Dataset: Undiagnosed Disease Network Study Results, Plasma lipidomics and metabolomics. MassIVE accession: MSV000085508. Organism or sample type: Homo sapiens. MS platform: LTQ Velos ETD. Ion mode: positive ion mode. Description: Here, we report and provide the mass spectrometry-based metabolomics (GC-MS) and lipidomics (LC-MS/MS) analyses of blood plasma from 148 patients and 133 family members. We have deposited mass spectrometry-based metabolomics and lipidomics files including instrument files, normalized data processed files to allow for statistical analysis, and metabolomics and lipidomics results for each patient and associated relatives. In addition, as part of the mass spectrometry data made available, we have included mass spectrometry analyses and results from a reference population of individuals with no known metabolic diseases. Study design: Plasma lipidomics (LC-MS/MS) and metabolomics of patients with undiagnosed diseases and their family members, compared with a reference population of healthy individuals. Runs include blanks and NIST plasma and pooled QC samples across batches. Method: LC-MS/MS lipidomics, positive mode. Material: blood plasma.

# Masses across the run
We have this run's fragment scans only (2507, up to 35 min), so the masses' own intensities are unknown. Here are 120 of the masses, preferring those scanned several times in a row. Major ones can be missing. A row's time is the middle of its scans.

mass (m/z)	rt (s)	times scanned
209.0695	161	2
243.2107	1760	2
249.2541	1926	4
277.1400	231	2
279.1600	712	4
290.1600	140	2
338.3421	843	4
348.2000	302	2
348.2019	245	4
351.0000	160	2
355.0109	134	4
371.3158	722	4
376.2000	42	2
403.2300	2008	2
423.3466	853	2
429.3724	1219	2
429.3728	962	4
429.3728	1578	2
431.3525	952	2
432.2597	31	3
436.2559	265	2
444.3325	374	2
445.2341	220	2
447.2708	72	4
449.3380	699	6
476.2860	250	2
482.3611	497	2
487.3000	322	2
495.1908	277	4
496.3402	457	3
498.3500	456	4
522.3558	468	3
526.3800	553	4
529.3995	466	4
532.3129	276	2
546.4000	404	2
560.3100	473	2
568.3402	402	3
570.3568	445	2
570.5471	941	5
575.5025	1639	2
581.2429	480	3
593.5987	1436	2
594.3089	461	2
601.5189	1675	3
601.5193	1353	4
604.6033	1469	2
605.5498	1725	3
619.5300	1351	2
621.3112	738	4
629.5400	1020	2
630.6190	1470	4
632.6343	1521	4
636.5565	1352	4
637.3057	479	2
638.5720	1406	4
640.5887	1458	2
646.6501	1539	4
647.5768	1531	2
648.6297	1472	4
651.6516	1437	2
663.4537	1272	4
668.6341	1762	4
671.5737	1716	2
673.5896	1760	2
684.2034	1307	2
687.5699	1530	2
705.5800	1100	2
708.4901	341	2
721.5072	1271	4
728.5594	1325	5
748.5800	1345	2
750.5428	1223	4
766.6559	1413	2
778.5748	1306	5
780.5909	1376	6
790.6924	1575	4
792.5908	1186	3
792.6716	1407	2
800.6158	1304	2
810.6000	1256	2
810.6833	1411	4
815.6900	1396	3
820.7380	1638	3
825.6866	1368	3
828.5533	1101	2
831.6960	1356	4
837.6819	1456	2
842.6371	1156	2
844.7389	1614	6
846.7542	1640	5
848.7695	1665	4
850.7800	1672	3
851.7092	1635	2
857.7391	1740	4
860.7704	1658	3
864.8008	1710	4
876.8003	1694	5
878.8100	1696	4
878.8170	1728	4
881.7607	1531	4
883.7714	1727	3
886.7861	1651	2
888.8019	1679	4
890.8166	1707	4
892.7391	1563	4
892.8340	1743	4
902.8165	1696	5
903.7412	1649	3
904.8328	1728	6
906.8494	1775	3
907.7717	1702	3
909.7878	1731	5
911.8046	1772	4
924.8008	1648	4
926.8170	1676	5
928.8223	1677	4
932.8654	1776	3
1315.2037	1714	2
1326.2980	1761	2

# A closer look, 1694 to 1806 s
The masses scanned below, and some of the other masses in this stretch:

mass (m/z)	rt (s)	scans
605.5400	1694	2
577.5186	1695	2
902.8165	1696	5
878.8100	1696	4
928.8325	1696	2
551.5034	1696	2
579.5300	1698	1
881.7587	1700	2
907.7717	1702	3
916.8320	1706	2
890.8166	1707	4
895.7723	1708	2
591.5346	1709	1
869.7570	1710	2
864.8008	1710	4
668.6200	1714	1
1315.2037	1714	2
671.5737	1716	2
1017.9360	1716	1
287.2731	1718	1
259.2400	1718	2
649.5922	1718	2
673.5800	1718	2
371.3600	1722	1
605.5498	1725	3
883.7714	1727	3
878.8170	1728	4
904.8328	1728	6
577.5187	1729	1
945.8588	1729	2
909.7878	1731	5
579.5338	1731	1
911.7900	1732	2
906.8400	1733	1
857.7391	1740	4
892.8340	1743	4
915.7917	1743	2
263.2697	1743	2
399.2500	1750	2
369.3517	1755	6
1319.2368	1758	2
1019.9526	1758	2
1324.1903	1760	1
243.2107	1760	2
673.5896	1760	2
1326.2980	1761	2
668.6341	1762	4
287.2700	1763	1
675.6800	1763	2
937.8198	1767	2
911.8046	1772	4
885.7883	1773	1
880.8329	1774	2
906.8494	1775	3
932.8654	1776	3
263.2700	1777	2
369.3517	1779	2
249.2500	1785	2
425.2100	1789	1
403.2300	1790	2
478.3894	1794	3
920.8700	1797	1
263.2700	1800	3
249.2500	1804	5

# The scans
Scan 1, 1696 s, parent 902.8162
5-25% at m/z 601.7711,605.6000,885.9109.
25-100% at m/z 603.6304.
Composition C57H108NO6+; not identified further. Estimated probability 0.90.

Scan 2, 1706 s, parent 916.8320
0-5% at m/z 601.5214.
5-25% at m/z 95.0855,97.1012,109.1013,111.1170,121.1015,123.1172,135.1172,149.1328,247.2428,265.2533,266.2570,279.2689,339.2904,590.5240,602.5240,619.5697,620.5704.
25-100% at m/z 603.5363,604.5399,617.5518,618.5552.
[M+NH4]+ of TG 55:3, C58H106O6 (rule-based lipid annotation). Only the total of carbons and double bonds is known.
Annotated peaks:
95.0855 = C7H11+
97.1012 = C7H13+
109.1013 = C8H13+
111.1170 = C8H15+
121.1015 = C9H13+
123.1172 = C9H15+
135.1172 = C10H15+
149.1328 = C11H17+
247.2428 = C18H31+
265.2533 = C18H33O+
279.2689 = C19H35O+
339.2904 = C21H39O3+
601.5214 = C39H69O4+
603.5363 = C39H71O4+
604.5399 = C39H72O4+•
617.5518 = C40H73O4+
619.5697 = C40H75O4+

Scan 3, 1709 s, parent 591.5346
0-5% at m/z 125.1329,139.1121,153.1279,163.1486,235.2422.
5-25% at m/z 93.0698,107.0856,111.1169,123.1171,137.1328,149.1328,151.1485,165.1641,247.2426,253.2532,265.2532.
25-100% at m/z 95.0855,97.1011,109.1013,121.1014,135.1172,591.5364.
Ion C38H71O4+, likely [M+H-H2O]+ of C38H72O5; structure open. Estimated probability 0.95.
Annotated peaks:
93.0698 = C7H9+
95.0855 = C7H11+
97.1011 = C7H13+
107.0856 = C8H11+
109.1013 = C8H13+
111.1169 = C8H15+
121.1014 = C9H13+
123.1171 = C9H15+
125.1329 = C9H17+
135.1172 = C10H15+
137.1328 = C10H17+
139.1121 = C9H15O+
149.1328 = C11H17+
151.1485 = C11H19+
153.1279 = C10H17O+
163.1486 = C12H19+
165.1641 = C12H21+
235.2422 = C17H31+
247.2426 = C18H31+
253.2532 = C17H33O+
265.2532 = C18H33O+
591.5364 = C38H71O4+ (precursor)

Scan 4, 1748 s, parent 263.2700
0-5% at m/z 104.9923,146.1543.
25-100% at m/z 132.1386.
Tentative composition C14H35N2O2+. Estimated probability 0.74.
Annotated peaks:
132.1386 = C7H18NO+

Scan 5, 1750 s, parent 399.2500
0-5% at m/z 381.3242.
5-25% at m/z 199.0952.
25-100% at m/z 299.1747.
Composition C18H40O7P+; not identified further. A better scan would help confirm this.

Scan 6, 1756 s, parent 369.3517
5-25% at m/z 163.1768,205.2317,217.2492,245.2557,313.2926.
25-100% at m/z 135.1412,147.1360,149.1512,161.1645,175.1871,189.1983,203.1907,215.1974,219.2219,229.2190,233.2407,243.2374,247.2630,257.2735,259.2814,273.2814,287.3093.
Tentative composition C27H45+. A better scan would help confirm this. Some main peaks are unassigned, so the spectrum may be mixed.

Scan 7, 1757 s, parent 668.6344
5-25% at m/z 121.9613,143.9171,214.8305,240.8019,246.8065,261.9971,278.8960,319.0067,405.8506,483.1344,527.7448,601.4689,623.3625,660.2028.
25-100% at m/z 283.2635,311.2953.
Tentative composition C45H82NO2+. Estimated probability 0.71.
Annotated peaks:
283.2635 = C18H35O2+
311.2953 = C20H39O2+

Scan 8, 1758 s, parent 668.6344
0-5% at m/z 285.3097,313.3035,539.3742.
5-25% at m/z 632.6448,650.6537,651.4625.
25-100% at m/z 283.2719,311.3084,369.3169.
Tentative composition C45H82NO2+.

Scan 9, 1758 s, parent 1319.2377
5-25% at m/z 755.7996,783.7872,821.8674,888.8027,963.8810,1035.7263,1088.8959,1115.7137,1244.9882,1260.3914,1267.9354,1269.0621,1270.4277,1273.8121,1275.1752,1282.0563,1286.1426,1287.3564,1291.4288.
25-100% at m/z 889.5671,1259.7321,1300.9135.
Tentative composition C90H160NO4+. Another ion of the same compound would help confirm this.

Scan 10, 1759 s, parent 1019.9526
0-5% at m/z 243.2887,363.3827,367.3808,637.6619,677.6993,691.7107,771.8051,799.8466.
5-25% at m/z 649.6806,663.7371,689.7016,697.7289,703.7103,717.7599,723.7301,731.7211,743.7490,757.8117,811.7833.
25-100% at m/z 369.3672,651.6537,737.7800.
Tentative composition C72H123O2+. A better scan would help confirm this. Some main peaks are unassigned, so the spectrum may be mixed.

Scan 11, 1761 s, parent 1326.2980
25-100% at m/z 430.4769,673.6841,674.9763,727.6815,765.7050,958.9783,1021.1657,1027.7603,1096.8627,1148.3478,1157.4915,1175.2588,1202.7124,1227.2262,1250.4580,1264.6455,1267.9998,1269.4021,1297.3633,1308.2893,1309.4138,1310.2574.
Mass differences fit H2O to 1308.2893. No confident formula. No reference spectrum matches.

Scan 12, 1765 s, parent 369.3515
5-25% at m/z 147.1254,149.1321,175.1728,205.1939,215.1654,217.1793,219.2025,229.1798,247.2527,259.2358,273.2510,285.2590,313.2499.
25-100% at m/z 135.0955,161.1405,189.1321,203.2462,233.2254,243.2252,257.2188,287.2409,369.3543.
Tentative composition C27H45+. A better scan would help confirm this. Some main peaks are unassigned, so the spectrum may be mixed.

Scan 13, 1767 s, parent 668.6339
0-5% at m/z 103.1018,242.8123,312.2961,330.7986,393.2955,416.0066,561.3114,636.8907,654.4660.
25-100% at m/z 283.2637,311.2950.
Tentative composition C45H82NO2+. Estimated probability 0.59.
Annotated peaks:
283.2637 = C18H35O2+
311.2950 = C20H39O2+
Chance of each structure for C45H78O2 [M+NH4]+:
CCCCCC=CCC=CCCCCCCCC(=O)OC1CCC2(C)C(CCC3C2CCC2(C)C(C(C)CCCC(C)C)CCC32)C1 0.28
CCCCCCC=CCCCCCCCC(=O)OC1CCC2(C)C(=CCC3C2CCC2(C)C(C(C)CCC(CC)C(C)C)CCC32)C1 0.11
CCCCCCCCCCCCCCCCC(=O)OC1CCC2(C)C(=CCC3C2CCC2(C)C(C(C)C=CC(C)C(C)C)CCC32)C1 0.06
not listed 0.55

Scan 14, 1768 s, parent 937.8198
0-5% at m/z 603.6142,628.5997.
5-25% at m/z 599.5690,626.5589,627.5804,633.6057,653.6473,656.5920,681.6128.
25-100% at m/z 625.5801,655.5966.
Composition C59H110NaO6+; not identified further. A better scan would help confirm this.

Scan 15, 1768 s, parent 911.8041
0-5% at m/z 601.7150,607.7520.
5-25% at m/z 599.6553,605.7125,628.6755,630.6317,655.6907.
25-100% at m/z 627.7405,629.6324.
Composition C57H108NaO6+; not identified further. A better scan would help confirm this.

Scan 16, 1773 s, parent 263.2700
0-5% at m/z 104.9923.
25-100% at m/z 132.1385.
Tentative composition C14H35N2O2+. Estimated probability 0.74.
Annotated peaks:
132.1385 = C7H18NO+

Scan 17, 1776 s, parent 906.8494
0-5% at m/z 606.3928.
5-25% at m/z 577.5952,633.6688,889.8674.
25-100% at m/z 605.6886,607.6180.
Tentative composition C57H112NO6+. A better scan would help confirm this.

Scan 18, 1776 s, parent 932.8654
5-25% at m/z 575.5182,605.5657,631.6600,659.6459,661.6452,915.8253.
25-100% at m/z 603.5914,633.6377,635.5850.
Composition C59H114NO6+; not identified further. A better scan would help confirm this.

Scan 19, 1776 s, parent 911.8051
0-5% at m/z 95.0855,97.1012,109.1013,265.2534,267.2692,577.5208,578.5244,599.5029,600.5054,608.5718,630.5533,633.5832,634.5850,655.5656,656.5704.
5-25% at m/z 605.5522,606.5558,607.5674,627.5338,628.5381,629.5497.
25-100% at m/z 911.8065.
Ion C57H108NaO6+, likely [M+Na]+ of C57H108O6; structure open. Estimated probability 0.87. Likely class: Glycerolipids.
Annotated peaks:
95.0855 = C7H11+
97.1012 = C7H13+
109.1013 = C8H13+
265.2534 = C18H33O+
267.2692 = C18H35O+
577.5208 = C37H69O4+
599.5029 = C37H68NaO4+
605.5522 = C39H73O4+
627.5338 = C39H72NaO4+
655.5656 = C41H76NaO4+
911.8065 = C57H108NaO6+ (precursor)

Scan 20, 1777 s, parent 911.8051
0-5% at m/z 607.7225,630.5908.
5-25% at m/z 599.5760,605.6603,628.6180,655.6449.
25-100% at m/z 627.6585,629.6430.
Composition C57H108NaO6+; not identified further. A better scan would help confirm this.

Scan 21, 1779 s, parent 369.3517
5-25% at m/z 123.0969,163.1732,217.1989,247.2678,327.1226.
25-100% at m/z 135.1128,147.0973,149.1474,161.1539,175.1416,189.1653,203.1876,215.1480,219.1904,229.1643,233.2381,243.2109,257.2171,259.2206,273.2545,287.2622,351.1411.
Fragments with one fitting formula: 161.1539 C9H21O2+, 135.1128 C5H15N2O2+. No confident formula. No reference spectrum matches.

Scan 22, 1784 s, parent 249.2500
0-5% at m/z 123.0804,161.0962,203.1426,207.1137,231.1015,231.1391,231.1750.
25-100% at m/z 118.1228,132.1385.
No confident formula. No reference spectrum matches.

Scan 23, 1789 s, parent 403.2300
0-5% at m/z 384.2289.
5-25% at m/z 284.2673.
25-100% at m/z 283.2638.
Candidate ion formulas, none certain: C24H35O3S+, score 0.37. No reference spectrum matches.

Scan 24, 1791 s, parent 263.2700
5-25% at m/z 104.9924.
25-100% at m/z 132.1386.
Tentative composition C14H35N2O2+. Estimated probability 0.74.
Annotated peaks:
132.1386 = C7H18NO+

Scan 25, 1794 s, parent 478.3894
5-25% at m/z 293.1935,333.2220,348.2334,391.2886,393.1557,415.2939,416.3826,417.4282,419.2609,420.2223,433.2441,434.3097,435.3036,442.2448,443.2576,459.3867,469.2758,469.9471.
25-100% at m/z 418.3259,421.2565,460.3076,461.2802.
Tentative composition C29H52NO4+.

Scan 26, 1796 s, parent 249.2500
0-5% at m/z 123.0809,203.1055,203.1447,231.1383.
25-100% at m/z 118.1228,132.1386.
No confident formula. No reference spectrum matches.

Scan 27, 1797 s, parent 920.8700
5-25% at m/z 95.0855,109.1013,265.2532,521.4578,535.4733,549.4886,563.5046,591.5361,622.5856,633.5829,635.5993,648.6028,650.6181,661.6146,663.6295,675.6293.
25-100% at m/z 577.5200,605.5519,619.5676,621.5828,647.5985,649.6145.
Ion C58H114NO6+, likely [M+NH4]+ of C58H110O6; structure open. Estimated probability 0.96. Likely class: Glycerolipids.
Annotated peaks:
95.0855 = C7H11+
109.1013 = C8H13+
265.2532 = C18H33O+
521.4578 = C33H61O4+
535.4733 = C34H63O4+
549.4886 = C35H65O4+
563.5046 = C36H67O4+
577.5200 = C37H69O4+
591.5361 = C38H71O4+
605.5519 = C39H73O4+
619.5676 = C40H75O4+
621.5828 = C40H77O4+
633.5829 = C41H77O4+
635.5993 = C41H79O4+
647.5985 = C42H79O4+
649.6145 = C42H81O4+
661.6146 = C43H81O4+
663.6295 = C43H83O4+
675.6293 = C44H83O4+

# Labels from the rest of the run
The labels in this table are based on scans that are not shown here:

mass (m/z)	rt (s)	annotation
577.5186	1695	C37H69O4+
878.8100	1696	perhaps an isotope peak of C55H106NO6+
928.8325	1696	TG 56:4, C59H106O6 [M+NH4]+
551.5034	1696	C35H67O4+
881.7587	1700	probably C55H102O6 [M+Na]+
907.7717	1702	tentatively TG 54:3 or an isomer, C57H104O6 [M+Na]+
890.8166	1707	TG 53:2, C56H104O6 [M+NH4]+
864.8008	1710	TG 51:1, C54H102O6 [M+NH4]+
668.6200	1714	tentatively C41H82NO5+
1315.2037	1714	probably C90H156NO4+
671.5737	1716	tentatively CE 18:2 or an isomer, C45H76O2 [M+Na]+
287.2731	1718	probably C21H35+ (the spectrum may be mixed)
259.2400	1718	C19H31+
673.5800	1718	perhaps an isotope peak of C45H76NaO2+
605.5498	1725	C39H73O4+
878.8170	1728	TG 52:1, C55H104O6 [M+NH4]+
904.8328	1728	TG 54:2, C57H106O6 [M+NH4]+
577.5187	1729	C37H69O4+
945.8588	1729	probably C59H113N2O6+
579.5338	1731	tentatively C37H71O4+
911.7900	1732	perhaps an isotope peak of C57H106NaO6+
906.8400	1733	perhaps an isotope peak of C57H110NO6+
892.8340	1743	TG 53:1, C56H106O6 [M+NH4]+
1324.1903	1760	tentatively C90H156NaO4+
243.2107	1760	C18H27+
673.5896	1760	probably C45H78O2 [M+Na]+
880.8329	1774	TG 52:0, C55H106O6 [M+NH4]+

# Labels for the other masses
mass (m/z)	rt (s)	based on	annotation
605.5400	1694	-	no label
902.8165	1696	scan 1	C57H108NO6+
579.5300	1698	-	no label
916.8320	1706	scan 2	TG 55:3, C58H106O6 [M+NH4]+
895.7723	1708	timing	probably [M+Na]+ of the molecule that gives 890.8166 (TG 53:2)
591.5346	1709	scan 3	probably C38H72O5 [M+H-H2O]+
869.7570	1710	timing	probably [M+Na]+ of the molecule that gives 864.8008 (TG 51:1)
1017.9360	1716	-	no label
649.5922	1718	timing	probably [M+H]+ of the molecule that gives 671.5737 (tentatively CE 18:2 or an isomer)
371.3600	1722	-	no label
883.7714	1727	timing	probably [M+Na]+ of the molecule that gives 878.8170 (TG 52:1)
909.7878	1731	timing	probably [M+Na]+ of the molecule that gives 904.8328 (TG 54:2)
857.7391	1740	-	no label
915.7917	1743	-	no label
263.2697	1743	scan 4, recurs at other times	tentatively C14H35N2O2+ (perhaps background, or a peak's tail)
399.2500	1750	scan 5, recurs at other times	probably C18H40O7P+ (perhaps background, or a peak's tail)
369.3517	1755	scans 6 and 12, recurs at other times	tentatively C27H45+ (the spectrum may be mixed) (perhaps background, or a peak's tail)
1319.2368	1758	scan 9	tentatively C90H160NO4+
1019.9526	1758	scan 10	tentatively C72H123O2+ (the spectrum may be mixed)
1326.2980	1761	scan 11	no label
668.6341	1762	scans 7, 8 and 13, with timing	probably [M+NH4]+ of the molecule that gives 673.5896 (C45H78O2)
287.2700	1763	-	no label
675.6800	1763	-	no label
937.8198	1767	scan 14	probably C59H110NaO6+
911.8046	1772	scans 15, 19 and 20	probably C57H108O6 [M+Na]+
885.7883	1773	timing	probably [M+Na]+ of the molecule that gives 880.8329 (TG 52:0)
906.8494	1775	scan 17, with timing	probably [M+NH4]+ of the molecule that gives 911.8046 (C57H108O6)
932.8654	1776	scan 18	probably C59H114NO6+
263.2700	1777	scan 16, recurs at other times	tentatively C14H35N2O2+ (perhaps background, or a peak's tail)
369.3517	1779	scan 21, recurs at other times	no label (perhaps background, or a peak's tail)
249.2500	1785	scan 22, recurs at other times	no label (perhaps background, or a peak's tail)
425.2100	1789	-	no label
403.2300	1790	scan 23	no label
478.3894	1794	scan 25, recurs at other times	tentatively C29H52NO4+ (perhaps background, or a peak's tail)
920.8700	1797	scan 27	probably C58H110O6 [M+NH4]+
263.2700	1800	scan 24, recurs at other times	tentatively C14H35N2O2+ (perhaps background, or a peak's tail)
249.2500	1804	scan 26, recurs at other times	no label (perhaps background, or a peak's tail)

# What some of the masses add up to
- At 1707 s, 2 masses probably come from one molecule, TG 53:2 (C56H104O6): 890.8166 [M+NH4]+ and 895.7723 [M+Na]+.
- At 1710 s, 2 masses probably come from one molecule, TG 51:1 (C54H102O6): 864.8008 [M+NH4]+ and 869.7570 [M+Na]+.
- At 1716 s, 2 masses probably come from one molecule, tentatively CE 18:2 or an isomer (C45H76O2): 671.5737 [M+Na]+ and 649.5922 [M+H]+.
- At 1728 s, 2 masses probably come from one molecule, TG 52:1 (C55H104O6): 878.8170 [M+NH4]+ and 883.7714 [M+Na]+.
- At 1728 s, 2 masses probably come from one molecule, TG 54:2 (C57H106O6): 904.8328 [M+NH4]+ and 909.7878 [M+Na]+.
- At 1760 s, 2 masses probably come from one molecule, C45H78O2: 673.5896 [M+Na]+ and 668.6341 [M+NH4]+.
- At 1772 s, 2 masses probably come from one molecule, C57H108O6: 911.8046 [M+Na]+ and 906.8494 [M+NH4]+.
- At 1774 s, 2 masses probably come from one molecule, TG 52:0 (C55H106O6): 880.8329 [M+NH4]+ and 885.7883 [M+Na]+.